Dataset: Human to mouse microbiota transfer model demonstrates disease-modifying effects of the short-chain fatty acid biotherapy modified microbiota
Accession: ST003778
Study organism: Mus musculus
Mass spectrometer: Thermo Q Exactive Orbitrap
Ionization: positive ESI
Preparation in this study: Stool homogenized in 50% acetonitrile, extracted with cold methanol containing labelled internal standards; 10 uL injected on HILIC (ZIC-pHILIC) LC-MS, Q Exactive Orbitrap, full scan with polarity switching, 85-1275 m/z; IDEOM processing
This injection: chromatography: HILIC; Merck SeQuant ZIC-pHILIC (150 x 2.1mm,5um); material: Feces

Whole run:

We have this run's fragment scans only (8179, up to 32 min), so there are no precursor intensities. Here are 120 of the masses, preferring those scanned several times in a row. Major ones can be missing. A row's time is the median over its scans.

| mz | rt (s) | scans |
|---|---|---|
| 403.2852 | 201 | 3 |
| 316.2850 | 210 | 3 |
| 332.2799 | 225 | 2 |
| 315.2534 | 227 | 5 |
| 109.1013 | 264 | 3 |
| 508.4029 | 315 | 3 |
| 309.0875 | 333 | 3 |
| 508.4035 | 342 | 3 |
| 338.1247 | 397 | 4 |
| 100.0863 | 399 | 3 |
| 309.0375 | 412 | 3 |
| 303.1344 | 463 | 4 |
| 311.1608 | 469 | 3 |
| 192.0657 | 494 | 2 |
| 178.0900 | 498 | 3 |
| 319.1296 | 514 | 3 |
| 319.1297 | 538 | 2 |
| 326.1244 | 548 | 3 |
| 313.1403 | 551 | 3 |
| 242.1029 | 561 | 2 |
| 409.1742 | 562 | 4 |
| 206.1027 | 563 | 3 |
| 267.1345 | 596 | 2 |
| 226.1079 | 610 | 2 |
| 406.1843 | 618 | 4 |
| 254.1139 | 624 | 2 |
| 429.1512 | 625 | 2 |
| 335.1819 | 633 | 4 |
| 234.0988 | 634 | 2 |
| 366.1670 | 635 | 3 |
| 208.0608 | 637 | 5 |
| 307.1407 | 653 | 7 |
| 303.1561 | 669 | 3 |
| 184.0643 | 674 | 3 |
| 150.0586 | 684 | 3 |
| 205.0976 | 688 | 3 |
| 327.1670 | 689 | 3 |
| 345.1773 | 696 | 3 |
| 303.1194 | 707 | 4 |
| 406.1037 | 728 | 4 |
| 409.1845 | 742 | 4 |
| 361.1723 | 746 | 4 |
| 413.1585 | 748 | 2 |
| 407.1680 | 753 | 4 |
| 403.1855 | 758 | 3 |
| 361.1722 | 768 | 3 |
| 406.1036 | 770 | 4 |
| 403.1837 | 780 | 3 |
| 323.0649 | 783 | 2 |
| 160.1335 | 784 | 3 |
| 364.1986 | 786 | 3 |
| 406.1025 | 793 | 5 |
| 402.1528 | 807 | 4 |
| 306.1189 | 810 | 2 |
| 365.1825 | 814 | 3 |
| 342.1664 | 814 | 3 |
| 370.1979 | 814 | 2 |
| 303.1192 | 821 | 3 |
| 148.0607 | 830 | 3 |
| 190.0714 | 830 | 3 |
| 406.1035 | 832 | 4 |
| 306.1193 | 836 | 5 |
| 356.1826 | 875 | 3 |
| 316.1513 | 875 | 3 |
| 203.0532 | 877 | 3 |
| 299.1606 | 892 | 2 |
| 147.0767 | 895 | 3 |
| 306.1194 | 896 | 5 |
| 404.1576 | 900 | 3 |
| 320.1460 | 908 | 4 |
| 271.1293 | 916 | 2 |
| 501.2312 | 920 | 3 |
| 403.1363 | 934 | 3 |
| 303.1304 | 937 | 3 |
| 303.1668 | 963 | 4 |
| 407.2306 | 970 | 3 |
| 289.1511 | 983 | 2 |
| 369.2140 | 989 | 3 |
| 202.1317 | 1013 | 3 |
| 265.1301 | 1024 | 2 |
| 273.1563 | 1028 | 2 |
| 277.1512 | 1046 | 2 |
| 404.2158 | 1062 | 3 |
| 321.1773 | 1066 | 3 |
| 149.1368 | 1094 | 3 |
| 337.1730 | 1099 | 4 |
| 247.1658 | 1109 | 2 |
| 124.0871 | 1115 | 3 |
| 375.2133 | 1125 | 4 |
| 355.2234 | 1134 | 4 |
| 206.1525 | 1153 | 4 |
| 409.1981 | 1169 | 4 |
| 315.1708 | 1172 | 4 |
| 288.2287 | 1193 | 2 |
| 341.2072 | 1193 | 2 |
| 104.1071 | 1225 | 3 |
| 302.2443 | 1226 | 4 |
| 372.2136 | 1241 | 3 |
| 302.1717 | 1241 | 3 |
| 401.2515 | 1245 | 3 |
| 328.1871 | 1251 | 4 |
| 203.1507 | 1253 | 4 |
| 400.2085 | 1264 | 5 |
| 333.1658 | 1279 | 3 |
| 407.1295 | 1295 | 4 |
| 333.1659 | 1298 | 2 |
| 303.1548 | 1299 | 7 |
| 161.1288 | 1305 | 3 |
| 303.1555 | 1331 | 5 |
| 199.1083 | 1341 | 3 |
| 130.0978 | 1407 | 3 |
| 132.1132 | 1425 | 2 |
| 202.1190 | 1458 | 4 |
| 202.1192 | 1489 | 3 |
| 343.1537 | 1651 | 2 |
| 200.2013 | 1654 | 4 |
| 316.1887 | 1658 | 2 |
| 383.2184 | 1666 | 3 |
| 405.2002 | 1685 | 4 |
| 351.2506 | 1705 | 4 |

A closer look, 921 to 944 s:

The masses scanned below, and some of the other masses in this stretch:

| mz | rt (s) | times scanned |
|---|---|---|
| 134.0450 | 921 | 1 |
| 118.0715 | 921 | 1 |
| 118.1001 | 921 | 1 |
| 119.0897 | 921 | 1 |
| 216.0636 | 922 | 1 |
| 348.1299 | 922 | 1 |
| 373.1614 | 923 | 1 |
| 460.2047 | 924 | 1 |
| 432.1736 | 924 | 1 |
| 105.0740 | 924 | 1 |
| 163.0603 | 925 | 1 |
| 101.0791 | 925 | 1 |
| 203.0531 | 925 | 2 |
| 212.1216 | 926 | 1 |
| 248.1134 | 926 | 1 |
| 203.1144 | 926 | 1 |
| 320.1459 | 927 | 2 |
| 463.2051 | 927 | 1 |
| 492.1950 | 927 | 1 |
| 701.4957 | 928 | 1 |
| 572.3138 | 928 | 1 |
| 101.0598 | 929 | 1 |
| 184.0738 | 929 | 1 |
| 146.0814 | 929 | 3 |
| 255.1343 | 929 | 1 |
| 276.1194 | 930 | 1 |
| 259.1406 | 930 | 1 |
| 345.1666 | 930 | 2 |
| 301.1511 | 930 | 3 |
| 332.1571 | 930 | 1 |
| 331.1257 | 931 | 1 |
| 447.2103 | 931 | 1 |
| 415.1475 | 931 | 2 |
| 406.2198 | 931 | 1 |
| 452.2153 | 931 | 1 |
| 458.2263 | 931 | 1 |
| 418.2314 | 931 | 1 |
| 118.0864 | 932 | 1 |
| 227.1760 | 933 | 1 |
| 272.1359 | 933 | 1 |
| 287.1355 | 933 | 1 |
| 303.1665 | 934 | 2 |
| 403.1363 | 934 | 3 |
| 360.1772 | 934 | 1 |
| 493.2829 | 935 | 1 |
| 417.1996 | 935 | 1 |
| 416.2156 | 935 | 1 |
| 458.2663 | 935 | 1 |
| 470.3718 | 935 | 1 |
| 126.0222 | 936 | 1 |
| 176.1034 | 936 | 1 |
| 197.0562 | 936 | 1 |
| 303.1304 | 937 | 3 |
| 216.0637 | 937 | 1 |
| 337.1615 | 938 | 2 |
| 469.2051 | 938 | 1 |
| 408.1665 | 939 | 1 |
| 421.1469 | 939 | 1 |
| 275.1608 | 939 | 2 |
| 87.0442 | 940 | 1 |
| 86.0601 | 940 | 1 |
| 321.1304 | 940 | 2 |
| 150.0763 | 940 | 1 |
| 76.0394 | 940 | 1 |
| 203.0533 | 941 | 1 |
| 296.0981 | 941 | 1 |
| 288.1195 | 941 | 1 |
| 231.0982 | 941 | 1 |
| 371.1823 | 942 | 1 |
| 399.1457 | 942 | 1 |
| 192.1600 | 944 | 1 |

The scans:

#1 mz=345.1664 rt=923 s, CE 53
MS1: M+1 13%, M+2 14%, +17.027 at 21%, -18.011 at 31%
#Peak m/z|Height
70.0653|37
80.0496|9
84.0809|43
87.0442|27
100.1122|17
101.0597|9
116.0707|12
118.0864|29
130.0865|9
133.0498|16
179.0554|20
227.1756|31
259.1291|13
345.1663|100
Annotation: Candidate ion formulas, none certain: C15H25N2O7+ 0.76. Top candidate: [M+H]+ of C15H24N2O7. If C15H25N2O7+: assigned ions: 259.1291 C11H19N2O5+, 227.1756 C12H23N2O2+, 179.0554 C6H11O6+, 133.0498 C5H9O4+, 130.0865 C6H12NO2+, 118.0864 C5H12NO2+, 116.0707 C5H10NO2+, 101.0597 C5H9O2+, 100.1122 C6H14N+, 87.0442 C4H7O2+, 84.0809 C5H10N+, 80.0496 C5H6N+, 70.0653 C4H8N+.

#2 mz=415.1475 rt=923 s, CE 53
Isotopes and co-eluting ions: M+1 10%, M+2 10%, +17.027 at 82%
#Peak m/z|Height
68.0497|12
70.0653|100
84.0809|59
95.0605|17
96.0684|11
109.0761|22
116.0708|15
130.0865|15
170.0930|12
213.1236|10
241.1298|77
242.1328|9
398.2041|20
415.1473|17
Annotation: Fragments with one fitting formula: 170.0930 C7H12N3O2+, 130.0865 C6H12NO2+, 116.0708 C5H10NO2+, 109.0761 C6H9N2+, 95.0605 C5H7N2+, 84.0809 C5H10N+, 70.0653 C4H8N+, 68.0497 C4H6N+. Possible markers: 84.0809 (lysine or pipecolate immonium), 70.0653 (proline immonium). Candidate ion formulas, none certain: C17H27N4O4S2+ 0.39.

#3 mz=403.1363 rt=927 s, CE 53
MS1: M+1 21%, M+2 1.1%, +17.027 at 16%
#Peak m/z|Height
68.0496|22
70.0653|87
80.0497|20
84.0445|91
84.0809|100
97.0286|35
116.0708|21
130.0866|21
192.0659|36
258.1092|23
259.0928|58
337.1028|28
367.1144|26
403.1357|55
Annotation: Losses from the precursor: 2 H2O to 367.1144. Fragments with one fitting formula: 130.0866 C6H12NO2+, 116.0708 C5H10NO2+, 97.0286 C5H5O2+, 84.0809 C5H10N+, 84.0445 C4H6NO+, 80.0497 C5H6N+, 70.0653 C4H8N+, 68.0496 C4H6N+. Possible markers: 84.0809 (lysine or pipecolate immonium), 84.0445 (glutamate or glutamine fragment), 70.0653 (proline immonium). Candidate ion formulas, none certain: C16H23N2O10+ 0.18.

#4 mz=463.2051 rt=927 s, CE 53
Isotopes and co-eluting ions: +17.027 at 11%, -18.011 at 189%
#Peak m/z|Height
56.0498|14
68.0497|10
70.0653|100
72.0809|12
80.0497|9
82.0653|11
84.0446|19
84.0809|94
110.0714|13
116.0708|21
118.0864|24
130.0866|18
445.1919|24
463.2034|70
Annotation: Fragments with one fitting formula: 130.0866 C6H12NO2+, 118.0864 C5H12NO2+, 116.0708 C5H10NO2+, 110.0714 C5H8N3+, 84.0809 C5H10N+, 84.0446 C4H6NO+, 82.0653 C5H8N+, 80.0497 C5H6N+, 72.0809 C4H10N+, 70.0653 C4H8N+, 68.0497 C4H6N+, 56.0498 C3H6N+. Possible markers: 84.0809 (lysine or pipecolate immonium), 84.0446 (glutamate or glutamine fragment), 70.0653 (proline immonium). Candidate ion formulas, none certain: C18H31N4O10+ 0.37; C27H31N2O3S+ 0.15; C19H27N8O6+ 0.08.

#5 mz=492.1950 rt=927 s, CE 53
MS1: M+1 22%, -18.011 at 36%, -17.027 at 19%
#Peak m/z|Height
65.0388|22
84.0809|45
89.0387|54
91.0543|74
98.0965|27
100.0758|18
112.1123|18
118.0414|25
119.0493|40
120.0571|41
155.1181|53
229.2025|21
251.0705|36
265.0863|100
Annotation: Fragments with one fitting formula: 155.1181 C8H15N2O+, 112.1123 C7H14N+, 100.0758 C5H10NO+, 98.0965 C6H12N+, 91.0543 C7H7+, 89.0387 C7H5+, 84.0809 C5H10N+, 65.0388 C5H5+. Possible markers: 91.0543 (benzyl or tropylium), 84.0809 (lysine or pipecolate immonium). Candidate ion formulas, none certain: C18H30N5O11+ 0.29.

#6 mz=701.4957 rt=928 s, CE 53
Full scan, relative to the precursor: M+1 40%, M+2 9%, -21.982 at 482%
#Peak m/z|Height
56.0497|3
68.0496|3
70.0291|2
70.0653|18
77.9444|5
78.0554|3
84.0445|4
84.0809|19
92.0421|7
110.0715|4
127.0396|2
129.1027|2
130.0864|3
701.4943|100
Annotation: Fragments with one fitting formula: 130.0864 C6H12NO2+, 129.1027 C6H13N2O+, 127.0396 C6H7O3+, 110.0715 C5H8N3+, 84.0809 C5H10N+, 84.0445 C4H6NO+, 78.0554 C2H8NO2+, 70.0653 C4H8N+, 70.0291 C3H4NO+, 68.0496 C4H6N+, 56.0497 C3H6N+. Possible markers: 110.0715 (histidine immonium), 84.0809 (lysine or pipecolate immonium), 84.0445 (glutamate or glutamine fragment).

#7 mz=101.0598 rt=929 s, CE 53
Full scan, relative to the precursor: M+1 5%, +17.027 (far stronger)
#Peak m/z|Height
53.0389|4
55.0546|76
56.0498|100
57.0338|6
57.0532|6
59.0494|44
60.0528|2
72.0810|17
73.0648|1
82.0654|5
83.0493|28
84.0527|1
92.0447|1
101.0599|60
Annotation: Likely formula C5H8O2 ([M+H]+, ion C5H9O2+).
Chance of each structure for C5H8O2 [M+H]+: 5-valerolactone, O=C1CCCCO1, p=0.49 | 4-pentenoic acid, C=CCCC(=O)O, p=0.05 | Gamma-Valerolactone, CC1CCC(=O)O1, p=0.05 | Glutaraldehyde, O=CCCCC=O, p=0.03 | something else, p=0.38
Peak assignments: 101.0599 = C5H9O2+ (precursor) | 83.0493 = C5H7O+ loss of H2O | 59.0494 = C3H7O+ loss of C2H2O | 57.0338 = C3H5O+ loss of C2H4O | 55.0546 = C4H7+ loss of CH2O2 | 53.0389 = C4H5+ loss of CH4O2

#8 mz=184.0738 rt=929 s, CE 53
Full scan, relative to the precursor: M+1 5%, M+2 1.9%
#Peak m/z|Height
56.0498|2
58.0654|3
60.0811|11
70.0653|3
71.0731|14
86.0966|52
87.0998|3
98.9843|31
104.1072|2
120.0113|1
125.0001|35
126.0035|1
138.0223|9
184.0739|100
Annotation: Composition C5H15NO4P+; not identified further.
Peak assignments: 184.0739 = C5H15NO4P+ (precursor) | 125.0001 = C2H6O4P+ loss of C3H9N | 98.9843 = H4O4P+ loss of C5H11N | 86.0966 = C5H12N+ loss of H3PO4 | 70.0653 = C4H8N+ | 60.0811 = C3H10N+ loss of C2H5O4P | 58.0654 = C3H8N+ loss of C2H7O4P | 56.0498 = C3H6N+

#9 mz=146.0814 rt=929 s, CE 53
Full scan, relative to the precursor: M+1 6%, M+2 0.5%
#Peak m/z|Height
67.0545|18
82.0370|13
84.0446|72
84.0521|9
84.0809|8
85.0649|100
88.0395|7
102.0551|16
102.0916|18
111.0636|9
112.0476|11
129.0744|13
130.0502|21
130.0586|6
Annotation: Likely formula C6H11NO3 ([M+H]+, ion C6H12NO3+).
Peak assignments: 130.0502 = C5H8NO3+ loss of CH4 | 102.0916 = C5H12NO+ loss of CO2 | 102.0551 = C4H8NO2+ loss of C2H4O | 88.0395 = C3H6NO2+ loss of C3H6O | 85.0649 = C5H9O+ loss of CH3NO2 | 84.0809 = C5H10N+ loss of CH2O3 | 84.0446 = C4H6NO+ loss of C2H6O2 | 67.0545 = C5H7+ loss of CH5NO3

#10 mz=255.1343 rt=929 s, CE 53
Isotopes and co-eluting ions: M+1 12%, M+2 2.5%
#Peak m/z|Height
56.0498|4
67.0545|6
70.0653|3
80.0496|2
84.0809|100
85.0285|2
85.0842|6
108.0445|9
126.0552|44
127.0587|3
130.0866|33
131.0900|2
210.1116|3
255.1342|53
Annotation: Likely formula C12H18N2O4 ([M+H]+, ion C12H19N2O4+). Class: Carboxylic acids and derivatives.
Chance of each structure: NC(CCCC[n+]1cc(O)cc(CO)c1)C(=O)O as [M]+, p=0.12 | Pyridosine, Cc1cc(=O)c(O)cn1CCCCC(N)C(=O)O as [M+H]+, p=0.10 | Cc1c(O)c(=O)ccn1CCCCC(N)C(=O)O as [M+H]+, p=0.04 | something else, p=0.74
Peak assignments: 255.1342 = C12H19N2O4+ (precursor) | 130.0866 = C6H12NO2+ loss of C6H7NO2 | 126.0552 = C6H8NO2+ loss of C6H11NO2 | 108.0445 = C6H6NO+ loss of C6H13NO3 | 84.0809 = C5H10N+ loss of C7H9NO4 | 67.0545 = C5H7+ loss of C7H12N2O4

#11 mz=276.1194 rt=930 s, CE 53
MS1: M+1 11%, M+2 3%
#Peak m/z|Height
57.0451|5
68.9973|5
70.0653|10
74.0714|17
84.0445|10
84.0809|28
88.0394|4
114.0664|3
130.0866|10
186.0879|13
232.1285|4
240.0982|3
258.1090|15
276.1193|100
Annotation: Composition C10H18N3O6+; not identified further.
Peak assignments: 276.1193 = C10H18N3O6+ (precursor) | 258.1090 = C10H16N3O5+ loss of H2O | 240.0982 = C10H14N3O4+ loss of 2 H2O | 186.0879 = C7H12N3O3+ loss of C3H6O3 | 130.0866 = C6H12NO2+ loss of C4H6N2O4 | 114.0664 = C4H8N3O+ loss of C6H10O5 | 88.0394 = C3H6NO2+ loss of C7H12N2O4 | 84.0809 = C5H10N+ loss of C5H8N2O6 | 84.0445 = C4H6NO+ loss of C6H12N2O5 | 70.0653 = C4H8N+ | 68.9973 = C3HO2+ | 57.0451 = C2H5N2+

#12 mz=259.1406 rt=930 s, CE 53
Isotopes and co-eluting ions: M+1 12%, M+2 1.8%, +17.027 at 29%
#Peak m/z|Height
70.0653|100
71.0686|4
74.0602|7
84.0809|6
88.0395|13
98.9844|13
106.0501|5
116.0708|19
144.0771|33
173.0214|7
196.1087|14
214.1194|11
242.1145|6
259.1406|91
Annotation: Composition C10H19N4O4+; not identified further. Class: Carboxylic acids and derivatives. May be an in-source fragment.
Peak assignments: 259.1406 = C10H19N4O4+ (precursor) | 242.1145 = C10H16N3O4+ loss of NH3 | 214.1194 = C9H16N3O3+ loss of CH3NO | 196.1087 = C9H14N3O2+ loss of CH5NO2 | 144.0771 = C5H10N3O2+ loss of C5H9NO2 | 116.0708 = C5H10NO2+ loss of C5H9N3O2 | 106.0501 = C3H8NO3+ loss of C7H11N3O | 88.0395 = C3H6NO2+ loss of C7H13N3O2 | 84.0809 = C5H10N+ loss of C5H9N3O4 | 74.0602 = C3H8NO+ loss of C7H11N3O3 | 70.0653 = C4H8N+ loss of C6H11N3O4

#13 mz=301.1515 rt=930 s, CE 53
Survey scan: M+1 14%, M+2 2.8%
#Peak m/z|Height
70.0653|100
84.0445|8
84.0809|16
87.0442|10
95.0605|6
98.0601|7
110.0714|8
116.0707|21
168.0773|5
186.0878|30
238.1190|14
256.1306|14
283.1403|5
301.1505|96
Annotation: Likely formula C12H20N4O5 ([M+H]+, ion C12H21N4O5+). Class: Carboxylic acids and derivatives.
Chance of each structure for C12H20N4O5 [M+H]+: NC(CCCN=C1NC(=O)C(CC=C(O)CO)N1)C(=O)O (in silico), p=0.11 | something else, p=0.89
Peak assignments: 301.1505 = C12H21N4O5+ (precursor) | 283.1403 = C12H19N4O4+ loss of H2O | 256.1306 = C11H18N3O4+ loss of CH3NO | 238.1190 = C11H16N3O3+ loss of CH5NO2 | 186.0878 = C7H12N3O3+ loss of C5H9NO2 | 168.0773 = C7H10N3O2+ loss of C5H11NO3 | 116.0707 = C5H10NO2+ loss of C7H11N3O3 | 110.0714 = C5H8N3+ loss of C7H13NO5 | 98.0601 = C5H8NO+ | 95.0605 = C5H7N2+ | 87.0442 = C4H7O2+ | 84.0809 = C5H10N+ | 84.0445 = C4H6NO+ | 70.0653 = C4H8N+

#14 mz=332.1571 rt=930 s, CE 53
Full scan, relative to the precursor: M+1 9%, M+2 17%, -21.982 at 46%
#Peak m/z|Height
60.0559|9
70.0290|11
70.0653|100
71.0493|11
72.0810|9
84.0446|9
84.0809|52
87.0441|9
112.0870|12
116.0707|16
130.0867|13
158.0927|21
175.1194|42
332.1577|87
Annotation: Best ion formula, uncertain: C12H22N5O6+. Class: Carboxylic acids and derivatives.
Peak assignments: 332.1577 = C12H22N5O6+ (precursor) | 175.1194 = C6H15N4O2+ loss of C6H7NO4 | 158.0927 = C6H12N3O2+ loss of C6H10N2O4 | 130.0867 = C6H12NO2+ | 116.0707 = C5H10NO2+ | 112.0870 = C5H10N3+ | 87.0441 = C4H7O2+ | 84.0809 = C5H10N+ | 84.0446 = C4H6NO+ | 72.0810 = C4H10N+ | 71.0493 = C4H7O+ | 70.0653 = C4H8N+ | 70.0290 = C3H4NO+

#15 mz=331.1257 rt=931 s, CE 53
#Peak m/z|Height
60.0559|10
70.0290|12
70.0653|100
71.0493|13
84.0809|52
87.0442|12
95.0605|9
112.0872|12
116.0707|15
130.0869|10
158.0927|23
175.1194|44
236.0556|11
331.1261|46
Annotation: Candidate ion formulas, none certain: C12H19N4O7+ 0.74. Top candidate: [M+H]+ of C12H18N4O7. If C12H19N4O7+: peaks explained: 236.0556 C11H10NO5+, 175.1194 C6H15N4O2+, 158.0927 C6H12N3O2+, 130.0869 C6H12NO2+, 116.0707 C5H10NO2+, 112.0872 C5H10N3+, 95.0605 C5H7N2+, 87.0442 C4H7O2+, 84.0809 C5H10N+, 71.0493 C4H7O+, 70.0653 C4H8N+, 70.0290 C3H4NO+. The spectrum may be mixed.

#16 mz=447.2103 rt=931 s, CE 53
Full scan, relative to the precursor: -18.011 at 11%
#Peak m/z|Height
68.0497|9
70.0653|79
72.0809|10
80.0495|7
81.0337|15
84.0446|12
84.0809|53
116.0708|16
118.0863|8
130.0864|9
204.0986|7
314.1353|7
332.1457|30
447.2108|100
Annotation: Fragments with one fitting formula: 130.0864 C6H12NO2+, 118.0863 C5H12NO2+, 116.0708 C5H10NO2+, 84.0809 C5H10N+, 84.0446 C4H6NO+, 81.0337 C5H5O+, 80.0495 C5H6N+, 72.0809 C4H10N+, 70.0653 C4H8N+, 68.0497 C4H6N+. Possible markers: 84.0809 (lysine or pipecolate immonium), 84.0446 (glutamate or glutamine fragment), 70.0653 (proline immonium). Candidate ion formulas, none certain: C18H31N4O9+ 0.16.

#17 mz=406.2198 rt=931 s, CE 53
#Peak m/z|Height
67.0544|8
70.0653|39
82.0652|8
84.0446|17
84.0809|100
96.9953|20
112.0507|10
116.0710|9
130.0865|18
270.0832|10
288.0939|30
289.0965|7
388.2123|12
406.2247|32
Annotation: Fragments with one fitting formula: 130.0865 C6H12NO2+, 116.0710 C5H10NO2+, 112.0507 C4H6N3O+, 84.0809 C5H10N+, 84.0446 C4H6NO+, 82.0652 C5H8N+, 70.0653 C4H8N+, 67.0544 C5H7+. Possible markers: 84.0809 (lysine or pipecolate immonium), 84.0446 (glutamate or glutamine fragment), 70.0653 (proline immonium). Candidate ion formulas, none certain: C18H36N3O3S2+ 0.16. The spectrum may be mixed.

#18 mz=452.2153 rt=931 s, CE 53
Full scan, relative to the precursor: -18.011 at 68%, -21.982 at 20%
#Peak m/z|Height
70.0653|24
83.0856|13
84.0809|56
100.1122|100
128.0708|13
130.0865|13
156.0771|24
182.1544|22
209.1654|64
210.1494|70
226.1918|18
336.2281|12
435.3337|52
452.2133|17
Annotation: Fragments with one fitting formula: 156.0771 C6H10N3O2+, 130.0865 C6H12NO2+, 128.0708 C6H10NO2+, 100.1122 C6H14N+, 84.0809 C5H10N+, 83.0856 C6H11+, 70.0653 C4H8N+. Possible markers: 84.0809 (lysine or pipecolate immonium), 70.0653 (proline immonium). Candidate ion formulas, none certain: C20H30N5O7+ 0.08.

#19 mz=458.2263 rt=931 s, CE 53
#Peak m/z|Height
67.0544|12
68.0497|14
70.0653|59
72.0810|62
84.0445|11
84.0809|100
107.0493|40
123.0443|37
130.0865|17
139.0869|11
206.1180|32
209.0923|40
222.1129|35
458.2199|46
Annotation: Fragments with one fitting formula: 139.0869 C7H11N2O+, 130.0865 C6H12NO2+, 123.0443 C7H7O2+, 107.0493 C7H7O+, 84.0809 C5H10N+, 84.0445 C4H6NO+, 72.0810 C4H10N+, 70.0653 C4H8N+, 68.0497 C4H6N+, 67.0544 C5H7+. Possible markers: 84.0809 (lysine or pipecolate immonium), 70.0653 (proline immonium). The spectrum may be mixed.

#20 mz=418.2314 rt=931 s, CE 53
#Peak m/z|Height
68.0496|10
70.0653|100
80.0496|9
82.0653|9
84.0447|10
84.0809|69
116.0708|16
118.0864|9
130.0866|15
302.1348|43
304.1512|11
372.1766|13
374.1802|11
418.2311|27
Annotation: Fragments with one fitting formula: 130.0866 C6H12NO2+, 118.0864 C5H12NO2+, 116.0708 C5H10NO2+, 84.0809 C5H10N+, 84.0447 C4H6NO+, 82.0653 C5H8N+, 80.0496 C5H6N+, 70.0653 C4H8N+, 68.0496 C4H6N+. Possible markers: 84.0809 (lysine or pipecolate immonium), 70.0653 (proline immonium). The spectrum may be mixed.

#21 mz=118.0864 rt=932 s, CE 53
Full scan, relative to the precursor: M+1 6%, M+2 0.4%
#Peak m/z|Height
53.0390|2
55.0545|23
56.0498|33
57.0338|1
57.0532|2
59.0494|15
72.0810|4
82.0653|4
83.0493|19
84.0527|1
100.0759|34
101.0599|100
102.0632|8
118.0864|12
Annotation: C5H11NO2, [M+H]+: 5-aminopentanoate or an isomer (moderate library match). NCCCCC(=O)O The isomer 3-Amino-2,2-dimethylpropanoic acid (CC(C)(CN)C(=O)O) fits about as well. Belongs to Organic acids and derivatives / Carboxylic acids and derivatives.
Peak assignments: 118.0864 = C5H12NO2+ (precursor) | 101.0599 = C5H9O2+ loss of NH3 | 100.0759 = C5H10NO+ loss of H2O | 83.0493 = C5H7O+ loss of H2O + NH3 | 82.0653 = C5H8N+ loss of 2 H2O | 72.0810 = C4H10N+ loss of CH2O2 | 59.0494 = C3H7O+ loss of C2H5NO | 56.0498 = C3H6N+ loss of C2H6O2 | 55.0545 = C4H7+ loss of CH5NO2

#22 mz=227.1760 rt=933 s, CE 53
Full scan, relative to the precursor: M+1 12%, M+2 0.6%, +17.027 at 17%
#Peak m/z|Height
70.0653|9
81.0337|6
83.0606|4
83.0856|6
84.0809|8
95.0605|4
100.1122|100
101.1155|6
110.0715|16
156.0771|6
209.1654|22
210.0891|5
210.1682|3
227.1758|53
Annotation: Composition C12H23N2O2+; not identified further.
Peak assignments: 227.1758 = C12H23N2O2+ (precursor) | 209.1654 = C12H21N2O+ loss of H2O | 100.1122 = C6H14N+ loss of C6H9NO2 | 84.0809 = C5H10N+ loss of C7H13NO2 | 83.0856 = C6H11+ loss of C6H12N2O2 | 81.0337 = C5H5O+ loss of C7H18N2O | 70.0653 = C4H8N+ loss of C8H15NO2

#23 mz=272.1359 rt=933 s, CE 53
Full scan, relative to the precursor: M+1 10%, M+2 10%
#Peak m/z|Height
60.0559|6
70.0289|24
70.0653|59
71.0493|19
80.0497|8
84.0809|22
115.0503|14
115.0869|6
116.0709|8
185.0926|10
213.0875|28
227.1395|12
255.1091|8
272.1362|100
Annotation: Likely formula C10H17N5O4 ([M+H]+, ion C10H18N5O4+). Class: Carboxylic acids and derivatives.
Peak assignments: 272.1362 = C10H18N5O4+ (precursor) | 255.1091 = C10H15N4O4+ loss of NH3 | 213.0875 = C9H13N2O4+ loss of CH5N3 | 185.0926 = C8H13N2O3+ loss of C2H5N3O | 116.0709 = C5H10NO2+ loss of C5H8N4O2 | 115.0869 = C5H11N2O+ loss of C5H7N3O3 | 115.0503 = C4H7N2O2+ loss of C6H11N3O2 | 84.0809 = C5H10N+ loss of C5H8N4O4 | 80.0497 = C5H6N+ loss of C5H12N4O4 | 71.0493 = C4H7O+ | 70.0653 = C4H8N+ | 70.0289 = C3H4NO+

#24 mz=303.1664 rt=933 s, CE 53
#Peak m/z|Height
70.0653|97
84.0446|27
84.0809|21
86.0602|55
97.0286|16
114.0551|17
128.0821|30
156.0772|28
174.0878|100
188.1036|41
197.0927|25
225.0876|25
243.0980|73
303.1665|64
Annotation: Fragments with one fitting formula: 174.0878 C6H12N3O3+, 156.0772 C6H10N3O2+, 128.0821 C5H10N3O+, 114.0551 C5H8NO2+, 97.0286 C5H5O2+, 86.0602 C4H8NO+, 84.0809 C5H10N+, 84.0446 C4H6NO+, 70.0653 C4H8N+. Possible markers: 84.0809 (lysine or pipecolate immonium), 84.0446 (glutamate or glutamine fragment), 70.0653 (proline immonium). Candidate ion formulas, none certain: C12H23N4O5+ 0.41. The spectrum may be mixed.

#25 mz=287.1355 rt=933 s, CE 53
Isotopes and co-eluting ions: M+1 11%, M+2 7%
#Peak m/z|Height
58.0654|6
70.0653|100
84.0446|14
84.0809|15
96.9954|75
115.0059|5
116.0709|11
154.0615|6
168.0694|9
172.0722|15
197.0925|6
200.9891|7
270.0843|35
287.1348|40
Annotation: Fragments with one fitting formula: 172.0722 C6H10N3O3+, 154.0615 C6H8N3O2+, 116.0709 C5H10NO2+, 84.0809 C5H10N+, 84.0446 C4H6NO+, 70.0653 C4H8N+, 58.0654 C3H8N+. Possible markers: 84.0809 (lysine or pipecolate immonium), 70.0653 (proline immonium).

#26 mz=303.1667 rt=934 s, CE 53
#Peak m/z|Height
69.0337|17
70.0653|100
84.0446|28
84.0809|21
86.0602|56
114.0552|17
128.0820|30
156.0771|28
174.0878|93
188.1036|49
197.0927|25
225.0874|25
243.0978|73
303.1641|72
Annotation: Candidate ion formulas, none certain: C12H23N4O5+ 0.74. Top candidate: [M+H]+ of C12H22N4O5. If C12H23N4O5+: assigned ions: 243.0978 C10H15N2O5+, 225.0874 C10H13N2O4+, 197.0927 C9H13N2O3+, 188.1036 C7H14N3O3+, 174.0878 C6H12N3O3+, 156.0771 C6H10N3O2+, 128.0820 C5H10N3O+, 114.0552 C5H8NO2+, 86.0602 C4H8NO+, 84.0809 C5H10N+, 84.0446 C4H6NO+, 70.0653 C4H8N+, 69.0337 C4H5O+. The spectrum may be mixed.

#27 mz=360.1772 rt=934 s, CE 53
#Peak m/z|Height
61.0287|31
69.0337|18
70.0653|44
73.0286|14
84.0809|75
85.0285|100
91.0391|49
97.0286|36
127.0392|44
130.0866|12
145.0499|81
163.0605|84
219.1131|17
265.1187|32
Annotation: Fragments with one fitting formula: 163.0605 C6H11O5+, 145.0499 C6H9O4+, 130.0866 C6H12NO2+, 127.0392 C6H7O3+, 97.0286 C5H5O2+, 91.0391 C3H7O3+, 85.0285 C4H5O2+, 84.0809 C5H10N+, 73.0286 C3H5O2+, 70.0653 C4H8N+, 69.0337 C4H5O+, 61.0287 C2H5O2+. Possible markers: 163.0605 (hexose oxonium), 84.0809 (lysine or pipecolate immonium), 70.0653 (proline immonium). The spectrum may be mixed.

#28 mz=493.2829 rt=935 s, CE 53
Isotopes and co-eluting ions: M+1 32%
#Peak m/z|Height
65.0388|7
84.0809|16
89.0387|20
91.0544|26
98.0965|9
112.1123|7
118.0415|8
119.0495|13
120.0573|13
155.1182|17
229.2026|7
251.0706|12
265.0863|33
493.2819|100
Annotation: Likely formula C28H36N4O4 ([M+H]+, ion C28H37N4O4+).
Chance of each structure for C28H36N4O4 [M+H]+: O=C1C2c3cc(ccc3OC2c2ccc(O)cc2)C2CC(O)=NCCCN1CCCCNCCCN2, p=0.10 | O=C1CC2NCCCNCCCCN(CCCN1)C(=O)C=Cc1ccc(O)c(c1)Oc1ccc2cc1, p=0.04 | something else, p=0.86
Peak assignments: 493.2819 = C28H37N4O4+ (precursor) | 265.0863 = C17H13O3+ | 251.0706 = C16H11O3+ | 229.2026 = C11H25N4O+ | 155.1182 = C8H15N2O+ | 120.0573 = C8H8O+• | 119.0495 = C8H7O+ | 118.0415 = C8H6O+• | 112.1123 = C7H14N+ | 98.0965 = C6H12N+ | 91.0544 = C7H7+ | 89.0387 = C7H5+ | 84.0809 = C5H10N+ | 65.0388 = C5H5+

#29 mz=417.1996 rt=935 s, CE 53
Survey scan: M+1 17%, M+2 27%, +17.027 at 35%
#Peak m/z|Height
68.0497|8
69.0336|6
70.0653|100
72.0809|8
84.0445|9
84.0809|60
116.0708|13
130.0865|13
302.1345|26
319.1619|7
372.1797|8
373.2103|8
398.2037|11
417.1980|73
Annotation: Fragments with one fitting formula: 130.0865 C6H12NO2+, 116.0708 C5H10NO2+, 84.0809 C5H10N+, 84.0445 C4H6NO+, 72.0809 C4H10N+, 70.0653 C4H8N+, 69.0336 C4H5O+, 68.0497 C4H6N+. Possible markers: 84.0809 (lysine or pipecolate immonium), 70.0653 (proline immonium).

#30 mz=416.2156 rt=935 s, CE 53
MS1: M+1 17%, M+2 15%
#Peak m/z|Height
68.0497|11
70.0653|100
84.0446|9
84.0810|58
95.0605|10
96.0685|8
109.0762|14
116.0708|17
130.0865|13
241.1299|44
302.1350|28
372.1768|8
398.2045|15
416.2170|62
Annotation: Losses from the precursor: H2O to 398.2045. Fragments with one fitting formula: 130.0865 C6H12NO2+, 116.0708 C5H10NO2+, 109.0762 C6H9N2+, 95.0605 C5H7N2+, 84.0810 C5H10N+, 84.0446 C4H6NO+, 70.0653 C4H8N+, 68.0497 C4H6N+. Possible markers: 84.0810 (lysine or pipecolate immonium), 70.0653 (proline immonium). Candidate ion formulas, none certain: C17H30N5O7+ 0.25.

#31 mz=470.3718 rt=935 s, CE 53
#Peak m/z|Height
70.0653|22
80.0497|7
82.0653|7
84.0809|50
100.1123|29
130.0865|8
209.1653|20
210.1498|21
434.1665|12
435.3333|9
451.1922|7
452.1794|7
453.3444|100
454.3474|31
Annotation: Losses from the precursor: NH3 to 453.3444. Fragments with one fitting formula: 130.0865 C6H12NO2+, 100.1123 C6H14N+, 84.0809 C5H10N+, 82.0653 C5H8N+, 80.0497 C5H6N+, 70.0653 C4H8N+. Possible markers: 84.0809 (lysine or pipecolate immonium), 70.0653 (proline immonium). The spectrum may be mixed.

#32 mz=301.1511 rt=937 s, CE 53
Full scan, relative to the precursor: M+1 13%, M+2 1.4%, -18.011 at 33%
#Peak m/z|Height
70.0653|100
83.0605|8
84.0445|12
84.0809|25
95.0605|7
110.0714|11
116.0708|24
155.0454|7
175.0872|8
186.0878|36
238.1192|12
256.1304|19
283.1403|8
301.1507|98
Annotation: Likely formula C12H20N4O5 ([M+H]+, ion C12H21N4O5+). Class: Carboxylic acids and derivatives.
Chance of each structure for C12H20N4O5 [M+H]+: NC(CCCN=C1NC(=O)C(CC=C(O)CO)N1)C(=O)O (in silico), p=0.11 | something else, p=0.89
Peak assignments: 301.1507 = C12H21N4O5+ (precursor) | 283.1403 = C12H19N4O4+ loss of H2O | 256.1304 = C11H18N3O4+ loss of CH3NO | 238.1192 = C11H16N3O3+ loss of CH5NO2 | 186.0878 = C7H12N3O3+ loss of C5H9NO2 | 175.0872 = C10H11N2O+ | 155.0454 = C6H7N2O3+ loss of C6H14N2O2 | 116.0708 = C5H10NO2+ loss of C7H11N3O3 | 110.0714 = C5H8N3+ loss of C7H13NO5 | 95.0605 = C5H7N2+ | 84.0809 = C5H10N+ | 84.0445 = C4H6NO+ | 83.0605 = C4H7N2+ | 70.0653 = C4H8N+

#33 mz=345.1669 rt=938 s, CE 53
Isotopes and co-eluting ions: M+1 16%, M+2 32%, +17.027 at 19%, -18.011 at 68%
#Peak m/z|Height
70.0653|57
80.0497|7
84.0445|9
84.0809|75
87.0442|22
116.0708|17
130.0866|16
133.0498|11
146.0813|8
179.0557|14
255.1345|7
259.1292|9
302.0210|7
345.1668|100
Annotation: Candidate ion formulas, none certain: C15H25N2O7+ 0.58. Top candidate: [M+H]+ of C15H24N2O7. If C15H25N2O7+: assigned ions: 259.1292 C11H19N2O5+, 255.1345 C12H19N2O4+, 179.0557 C6H11O6+, 146.0813 C6H12NO3+, 133.0498 C5H9O4+, 130.0866 C6H12NO2+, 116.0708 C5H10NO2+, 87.0442 C4H7O2+, 84.0809 C5H10N+, 84.0445 C4H6NO+, 80.0497 C5H6N+, 70.0653 C4H8N+.

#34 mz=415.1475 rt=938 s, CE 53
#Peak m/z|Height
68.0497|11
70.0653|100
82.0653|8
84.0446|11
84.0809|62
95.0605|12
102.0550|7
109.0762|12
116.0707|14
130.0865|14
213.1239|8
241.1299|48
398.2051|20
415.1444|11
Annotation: Fragments with one fitting formula: 130.0865 C6H12NO2+, 116.0707 C5H10NO2+, 109.0762 C6H9N2+, 102.0550 C4H8NO2+, 95.0605 C5H7N2+, 84.0809 C5H10N+, 84.0446 C4H6NO+, 82.0653 C5H8N+, 70.0653 C4H8N+, 68.0497 C4H6N+. Possible markers: 84.0809 (lysine or pipecolate immonium), 70.0653 (proline immonium). Candidate ion formulas, none certain: C17H27N4O4S2+ 0.39. The spectrum may be mixed.

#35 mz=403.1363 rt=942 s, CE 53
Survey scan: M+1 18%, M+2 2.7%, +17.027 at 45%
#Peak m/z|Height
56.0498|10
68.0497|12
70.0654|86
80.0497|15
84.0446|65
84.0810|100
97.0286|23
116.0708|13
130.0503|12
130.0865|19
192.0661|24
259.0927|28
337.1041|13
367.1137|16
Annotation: Fragments with one fitting formula: 130.0865 C6H12NO2+, 130.0503 C5H8NO3+, 116.0708 C5H10NO2+, 97.0286 C5H5O2+, 84.0810 C5H10N+, 84.0446 C4H6NO+, 80.0497 C5H6N+, 70.0654 C4H8N+, 68.0497 C4H6N+, 56.0498 C3H6N+. Possible markers: 84.0810 (lysine or pipecolate immonium), 84.0446 (glutamate or glutamine fragment), 70.0654 (proline immonium). Candidate ion formulas, none certain: C16H23N2O10+ 0.33.

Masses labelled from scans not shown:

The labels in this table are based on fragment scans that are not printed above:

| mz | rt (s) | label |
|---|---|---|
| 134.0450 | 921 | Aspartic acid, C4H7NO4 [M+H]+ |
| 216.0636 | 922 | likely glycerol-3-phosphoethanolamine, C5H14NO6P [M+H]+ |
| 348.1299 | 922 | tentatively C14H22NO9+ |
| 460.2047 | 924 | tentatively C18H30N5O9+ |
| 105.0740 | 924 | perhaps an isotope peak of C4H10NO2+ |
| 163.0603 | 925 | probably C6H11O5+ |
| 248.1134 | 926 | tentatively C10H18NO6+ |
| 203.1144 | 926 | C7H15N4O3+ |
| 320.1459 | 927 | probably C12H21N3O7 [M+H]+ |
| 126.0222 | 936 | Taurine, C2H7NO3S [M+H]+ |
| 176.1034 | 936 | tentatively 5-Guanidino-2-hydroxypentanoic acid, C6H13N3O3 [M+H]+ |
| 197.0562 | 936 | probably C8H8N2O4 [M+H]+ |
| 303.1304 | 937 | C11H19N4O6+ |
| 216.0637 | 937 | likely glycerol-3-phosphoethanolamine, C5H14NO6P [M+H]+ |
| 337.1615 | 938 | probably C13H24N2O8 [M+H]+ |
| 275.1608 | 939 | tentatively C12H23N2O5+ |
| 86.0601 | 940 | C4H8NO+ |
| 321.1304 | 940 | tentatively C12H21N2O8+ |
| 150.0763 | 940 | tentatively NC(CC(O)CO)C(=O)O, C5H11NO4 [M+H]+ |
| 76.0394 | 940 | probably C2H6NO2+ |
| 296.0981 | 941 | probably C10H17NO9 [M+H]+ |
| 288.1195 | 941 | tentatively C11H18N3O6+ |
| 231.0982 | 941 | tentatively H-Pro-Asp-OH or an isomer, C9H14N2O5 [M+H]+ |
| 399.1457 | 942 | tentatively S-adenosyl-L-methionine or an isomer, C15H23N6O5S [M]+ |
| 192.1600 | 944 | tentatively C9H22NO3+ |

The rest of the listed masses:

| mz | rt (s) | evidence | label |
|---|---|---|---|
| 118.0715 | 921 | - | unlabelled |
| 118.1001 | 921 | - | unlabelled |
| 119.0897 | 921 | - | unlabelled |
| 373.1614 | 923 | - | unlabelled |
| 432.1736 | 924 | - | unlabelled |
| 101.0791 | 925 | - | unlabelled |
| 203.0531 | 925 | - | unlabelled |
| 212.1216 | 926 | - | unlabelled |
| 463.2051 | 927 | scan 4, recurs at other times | unlabelled (perhaps background, or a peak's tail) |
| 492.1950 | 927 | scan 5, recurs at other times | unlabelled (perhaps background, or a peak's tail) |
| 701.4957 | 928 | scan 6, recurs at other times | unlabelled (perhaps background, or a peak's tail) |
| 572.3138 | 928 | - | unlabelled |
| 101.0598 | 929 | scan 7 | probably C5H8O2 [M+H]+ |
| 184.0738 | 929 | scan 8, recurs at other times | C5H15NO4P+ (perhaps background, or a peak's tail) |
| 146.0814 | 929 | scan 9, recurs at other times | probably C6H11NO3 [M+H]+ (perhaps background, or a peak's tail) |
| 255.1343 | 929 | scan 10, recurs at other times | probably C12H18N2O4 [M+H]+ (perhaps background, or a peak's tail) |
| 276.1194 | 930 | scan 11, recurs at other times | C10H18N3O6+ (perhaps background, or a peak's tail) |
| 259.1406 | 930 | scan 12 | C10H19N4O4+ |
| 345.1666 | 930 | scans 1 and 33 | unlabelled |
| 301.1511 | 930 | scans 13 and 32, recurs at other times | probably C12H20N4O5 [M+H]+ (perhaps background, or a peak's tail) |
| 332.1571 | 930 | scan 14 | tentatively C12H22N5O6+ |
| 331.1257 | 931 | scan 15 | unlabelled |
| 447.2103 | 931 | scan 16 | unlabelled |
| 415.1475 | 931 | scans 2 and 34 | unlabelled |
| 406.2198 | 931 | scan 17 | unlabelled |
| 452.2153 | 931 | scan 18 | unlabelled |
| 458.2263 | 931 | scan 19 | unlabelled |
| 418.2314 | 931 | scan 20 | unlabelled |
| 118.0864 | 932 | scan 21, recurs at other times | tentatively 5-aminopentanoate or an isomer, C5H11NO2 [M+H]+ (perhaps background, or a peak's tail) |
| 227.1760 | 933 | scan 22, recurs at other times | C12H23N2O2+ (perhaps background, or a peak's tail) |
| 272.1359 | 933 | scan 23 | probably C10H17N5O4 [M+H]+ |
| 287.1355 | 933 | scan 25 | unlabelled |
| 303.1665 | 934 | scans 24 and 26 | unlabelled |
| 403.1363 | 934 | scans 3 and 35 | unlabelled |
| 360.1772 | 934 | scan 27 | unlabelled |
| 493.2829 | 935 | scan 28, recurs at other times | probably C28H36N4O4 [M+H]+ (perhaps background, or a peak's tail) |
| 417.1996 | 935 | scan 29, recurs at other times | unlabelled (perhaps background, or a peak's tail) |
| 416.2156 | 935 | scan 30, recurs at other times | unlabelled (perhaps background, or a peak's tail) |
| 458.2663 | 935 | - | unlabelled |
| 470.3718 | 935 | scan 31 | unlabelled |
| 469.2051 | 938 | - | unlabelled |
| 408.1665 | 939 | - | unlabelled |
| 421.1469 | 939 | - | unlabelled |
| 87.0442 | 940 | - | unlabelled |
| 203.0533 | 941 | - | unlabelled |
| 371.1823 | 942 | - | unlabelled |